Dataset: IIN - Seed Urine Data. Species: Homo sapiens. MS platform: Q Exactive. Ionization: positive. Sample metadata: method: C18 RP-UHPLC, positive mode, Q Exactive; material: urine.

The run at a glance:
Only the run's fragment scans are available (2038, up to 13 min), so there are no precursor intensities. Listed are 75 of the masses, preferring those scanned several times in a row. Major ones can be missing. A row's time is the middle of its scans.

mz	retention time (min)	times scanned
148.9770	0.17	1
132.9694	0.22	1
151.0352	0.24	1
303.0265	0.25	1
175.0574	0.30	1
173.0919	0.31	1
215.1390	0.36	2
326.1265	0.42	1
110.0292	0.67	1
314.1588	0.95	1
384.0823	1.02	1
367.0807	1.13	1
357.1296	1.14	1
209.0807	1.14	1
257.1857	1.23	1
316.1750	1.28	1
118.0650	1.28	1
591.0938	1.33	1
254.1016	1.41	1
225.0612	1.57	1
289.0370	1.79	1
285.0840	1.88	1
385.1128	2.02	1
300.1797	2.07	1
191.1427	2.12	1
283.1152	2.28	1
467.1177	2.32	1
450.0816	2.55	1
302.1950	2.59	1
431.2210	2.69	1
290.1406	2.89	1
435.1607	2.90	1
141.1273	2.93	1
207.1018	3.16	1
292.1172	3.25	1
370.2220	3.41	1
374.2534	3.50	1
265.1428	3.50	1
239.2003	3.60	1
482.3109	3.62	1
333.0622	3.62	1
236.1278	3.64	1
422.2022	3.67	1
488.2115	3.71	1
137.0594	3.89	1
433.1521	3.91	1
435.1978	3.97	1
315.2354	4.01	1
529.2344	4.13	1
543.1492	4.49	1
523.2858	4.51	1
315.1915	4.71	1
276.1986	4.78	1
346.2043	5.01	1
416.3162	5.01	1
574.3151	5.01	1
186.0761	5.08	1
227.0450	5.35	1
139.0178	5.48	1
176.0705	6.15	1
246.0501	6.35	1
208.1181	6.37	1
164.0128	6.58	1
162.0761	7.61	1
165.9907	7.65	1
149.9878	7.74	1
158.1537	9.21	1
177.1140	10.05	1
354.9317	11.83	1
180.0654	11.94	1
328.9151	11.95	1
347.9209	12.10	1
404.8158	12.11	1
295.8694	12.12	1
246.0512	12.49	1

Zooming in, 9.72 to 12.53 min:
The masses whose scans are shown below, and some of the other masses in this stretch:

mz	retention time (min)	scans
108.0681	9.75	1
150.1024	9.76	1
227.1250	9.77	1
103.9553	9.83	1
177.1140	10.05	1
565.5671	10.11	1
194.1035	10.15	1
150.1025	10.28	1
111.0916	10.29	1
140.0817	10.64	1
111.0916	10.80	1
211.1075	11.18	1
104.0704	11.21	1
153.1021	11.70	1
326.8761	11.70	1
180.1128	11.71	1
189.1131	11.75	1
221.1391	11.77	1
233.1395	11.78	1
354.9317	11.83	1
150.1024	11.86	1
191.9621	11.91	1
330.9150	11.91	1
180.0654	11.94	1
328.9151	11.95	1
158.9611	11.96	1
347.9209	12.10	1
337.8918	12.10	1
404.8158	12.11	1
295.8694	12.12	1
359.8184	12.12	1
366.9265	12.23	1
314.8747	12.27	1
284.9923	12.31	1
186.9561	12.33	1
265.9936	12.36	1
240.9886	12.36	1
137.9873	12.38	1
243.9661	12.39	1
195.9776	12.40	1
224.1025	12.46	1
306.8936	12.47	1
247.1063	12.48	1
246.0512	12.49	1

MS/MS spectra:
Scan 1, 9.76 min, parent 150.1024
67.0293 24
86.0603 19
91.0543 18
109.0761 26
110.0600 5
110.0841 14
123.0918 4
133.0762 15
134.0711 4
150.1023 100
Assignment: The ion is C8H12N3+.
Peak formulas, by exact mass:
  67.0293 C3H3N2+ (C5H9N lost)
  91.0543 C7H7+ (CH5N3 lost)
  109.0761 C6H9N2+ (C2H3N lost)
  123.0918 C7H11N2+ (HCN lost)
  133.0762 C8H9N2+ (NH3 lost)
  134.0711 C7H8N3+ (CH4 lost)
  150.1023 C8H12N3+ precursor

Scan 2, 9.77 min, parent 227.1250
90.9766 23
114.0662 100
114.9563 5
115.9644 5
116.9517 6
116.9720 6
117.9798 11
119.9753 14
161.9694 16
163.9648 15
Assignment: Likely inorganic or metal-containing ion.

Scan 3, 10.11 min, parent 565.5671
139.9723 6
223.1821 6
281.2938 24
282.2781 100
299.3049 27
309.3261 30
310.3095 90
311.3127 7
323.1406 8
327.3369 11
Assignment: [M+H]+ of C36H72N2O2; probably N-[2-(hexadecanoylamino)ethyl]octadecanamide, CCCCCCCCCCCCCCCCCC(=O)NCCNC(=O)CCCCCCCCCCCCCCC or a near isomer. Likely class: Fatty Acyls.
Peak formulas, by exact mass:
  281.2938 C18H37N2+
  282.2781 C18H36NO+
  299.3049 C18H39N2O+
  309.3261 C20H41N2+
  310.3095 C20H40NO+
  327.3369 C20H43N2O+

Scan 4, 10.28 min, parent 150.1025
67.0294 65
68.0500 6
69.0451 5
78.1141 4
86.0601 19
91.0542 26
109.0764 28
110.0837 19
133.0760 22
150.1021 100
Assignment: The ion is C8H12N3+.
Peak formulas, by exact mass:
  67.0294 C3H3N2+ (C5H9N lost)
  68.0500 C4H6N+ (C4H6N2 lost)
  69.0451 C3H5N2+ (C5H7N lost)
  91.0542 C7H7+ (CH5N3 lost)
  109.0764 C6H9N2+ (C2H3N lost)
  133.0760 C8H9N2+ (NH3 lost)
  150.1021 C8H12N3+ precursor

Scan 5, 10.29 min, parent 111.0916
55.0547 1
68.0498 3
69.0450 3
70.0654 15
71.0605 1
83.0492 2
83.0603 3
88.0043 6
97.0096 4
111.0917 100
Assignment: The ion is C6H11N2+.
Peak formulas, by exact mass:
  55.0547 C4H7+ (C2H4N2 lost)
  68.0498 C4H6N+ (C2H5N lost)
  69.0450 C3H5N2+ (C3H6 lost)
  70.0654 C4H8N+ (C2H3N lost)
  71.0605 C3H7N2+ (C3H4 lost)
  83.0603 C4H7N2+ (C2H4 lost)
  111.0917 C6H11N2+ precursor

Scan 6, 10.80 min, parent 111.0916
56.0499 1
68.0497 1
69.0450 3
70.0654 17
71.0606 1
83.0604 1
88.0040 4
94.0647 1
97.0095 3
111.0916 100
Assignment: The ion is C6H11N2+.
Peak formulas, by exact mass:
  56.0499 C3H6N+ (C3H5N lost)
  68.0497 C4H6N+ (C2H5N lost)
  69.0450 C3H5N2+ (C3H6 lost)
  70.0654 C4H8N+ (C2H3N lost)
  71.0606 C3H7N2+ (C3H4 lost)
  83.0604 C4H7N2+ (C2H4 lost)
  94.0647 C6H8N+ (NH3 lost)
  111.0916 C6H11N2+ precursor

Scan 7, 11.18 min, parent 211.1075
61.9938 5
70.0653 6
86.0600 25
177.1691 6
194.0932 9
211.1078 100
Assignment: C10H15N2O3+; most likely C10H14N2O3 as [M+H]+. No structure assigned.
Peak formulas, by exact mass:
  70.0653 C4H8N+ (C6H7NO3 lost)
  86.0600 C4H8NO+ (C6H7NO2 lost)
  211.1078 C10H15N2O3+ precursor
Ranked candidates for C10H14N2O3 [M+H]+:
  Cyclic-Pro-hyp, O=C1C2CC(O)CN2C(=O)C2CCCN12 (0.27)
  Pelopurin A, O=C1C2CCCN2C(=O)C2(O)CCCN12 (0.11)
  other (0.62)

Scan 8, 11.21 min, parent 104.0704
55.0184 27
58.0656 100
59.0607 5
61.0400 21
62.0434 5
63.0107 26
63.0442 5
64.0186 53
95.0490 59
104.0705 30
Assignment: C4H10NO2+; most likely C4H9NO2 as [M+H]+. No structure assigned.

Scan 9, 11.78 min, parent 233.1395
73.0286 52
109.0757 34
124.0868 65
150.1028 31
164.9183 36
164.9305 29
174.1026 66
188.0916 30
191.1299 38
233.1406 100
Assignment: Best ion formula, uncertain: C12H17N4O+. This ion alone may not settle the call.
Peak formulas, by exact mass:
  109.0757 C6H9N2+ (C6H8N2O lost)
  124.0868 C6H10N3+ (C6H7NO lost)
  150.1028 C8H12N3+ (C4H5NO lost)
  174.1026 C10H12N3+ (C2H5NO lost)
  191.1299 C10H15N4+ (C2H2O lost)
  233.1406 C12H17N4O+ precursor

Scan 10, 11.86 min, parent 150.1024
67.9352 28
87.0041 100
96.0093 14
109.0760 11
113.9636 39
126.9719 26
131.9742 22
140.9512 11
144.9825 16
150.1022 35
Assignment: The ion is C8H12N3+. A better scan would help confirm this. Much of the strong signal is not assigned to this ion.

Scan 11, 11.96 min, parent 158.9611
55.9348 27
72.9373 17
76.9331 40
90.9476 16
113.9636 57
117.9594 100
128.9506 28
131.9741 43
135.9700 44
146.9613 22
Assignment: Likely inorganic or metal-containing ion.

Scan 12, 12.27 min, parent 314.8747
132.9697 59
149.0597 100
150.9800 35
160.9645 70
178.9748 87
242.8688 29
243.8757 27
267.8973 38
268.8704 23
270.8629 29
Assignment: Likely inorganic or metal-containing ion.

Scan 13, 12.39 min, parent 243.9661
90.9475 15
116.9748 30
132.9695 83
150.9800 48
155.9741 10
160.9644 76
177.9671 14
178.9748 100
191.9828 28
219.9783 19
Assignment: Likely inorganic or metal-containing ion.

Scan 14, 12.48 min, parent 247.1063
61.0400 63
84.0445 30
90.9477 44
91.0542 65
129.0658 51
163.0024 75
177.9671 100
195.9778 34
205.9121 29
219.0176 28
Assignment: The ion is C13H15N2O3+. Much of the strong signal is not assigned to this ion.

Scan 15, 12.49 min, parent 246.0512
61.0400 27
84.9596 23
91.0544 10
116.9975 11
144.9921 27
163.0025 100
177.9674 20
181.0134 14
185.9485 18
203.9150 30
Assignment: By mass alone: 91.0544 C7H7+. Formula candidates: C11H8N3O4+ 0.09. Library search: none.

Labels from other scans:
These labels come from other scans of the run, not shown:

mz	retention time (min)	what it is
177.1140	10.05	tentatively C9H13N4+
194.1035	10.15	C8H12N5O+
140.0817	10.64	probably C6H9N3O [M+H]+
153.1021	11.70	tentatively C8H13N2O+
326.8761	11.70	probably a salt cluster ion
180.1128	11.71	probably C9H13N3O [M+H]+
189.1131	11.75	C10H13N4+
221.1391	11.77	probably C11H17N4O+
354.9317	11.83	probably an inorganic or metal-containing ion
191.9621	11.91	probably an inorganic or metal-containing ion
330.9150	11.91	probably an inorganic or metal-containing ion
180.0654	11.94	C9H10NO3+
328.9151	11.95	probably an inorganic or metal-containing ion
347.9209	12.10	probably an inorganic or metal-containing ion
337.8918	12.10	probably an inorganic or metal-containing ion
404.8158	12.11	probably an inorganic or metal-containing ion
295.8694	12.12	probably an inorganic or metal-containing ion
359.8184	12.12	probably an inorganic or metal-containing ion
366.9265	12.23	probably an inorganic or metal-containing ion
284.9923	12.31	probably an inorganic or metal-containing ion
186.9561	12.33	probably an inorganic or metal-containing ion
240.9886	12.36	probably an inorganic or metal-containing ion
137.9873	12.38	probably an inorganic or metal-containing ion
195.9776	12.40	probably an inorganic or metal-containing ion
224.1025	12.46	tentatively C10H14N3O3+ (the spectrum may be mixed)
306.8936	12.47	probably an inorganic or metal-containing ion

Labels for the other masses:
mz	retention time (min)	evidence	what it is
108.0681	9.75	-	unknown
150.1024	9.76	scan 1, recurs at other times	C8H12N3+ (perhaps background, or a peak's tail)
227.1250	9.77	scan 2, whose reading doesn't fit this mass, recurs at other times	unknown (perhaps background, or a peak's tail)
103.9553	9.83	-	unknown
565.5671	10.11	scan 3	likely N-[2-(hexadecanoylamino)ethyl]octadecanamide or an isomer, C36H72N2O2 [M+H]+, usually a lab contaminant
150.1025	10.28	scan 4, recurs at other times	C8H12N3+ (perhaps background, or a peak's tail)
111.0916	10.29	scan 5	C6H11N2+
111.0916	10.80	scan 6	C6H11N2+
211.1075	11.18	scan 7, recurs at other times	probably C10H14N2O3 [M+H]+ (perhaps background, or a peak's tail)
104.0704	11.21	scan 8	probably C4H9NO2 [M+H]+
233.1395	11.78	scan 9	tentatively C12H17N4O+
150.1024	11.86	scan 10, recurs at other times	probably C8H12N3+ (the spectrum may be mixed) (perhaps background, or a peak's tail)
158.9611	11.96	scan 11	probably an inorganic or metal-containing ion
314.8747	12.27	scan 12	probably an inorganic or metal-containing ion
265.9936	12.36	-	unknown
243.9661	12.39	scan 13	probably an inorganic or metal-containing ion
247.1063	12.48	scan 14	probably C13H15N2O3+ (the spectrum may be mixed)
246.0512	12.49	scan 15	unknown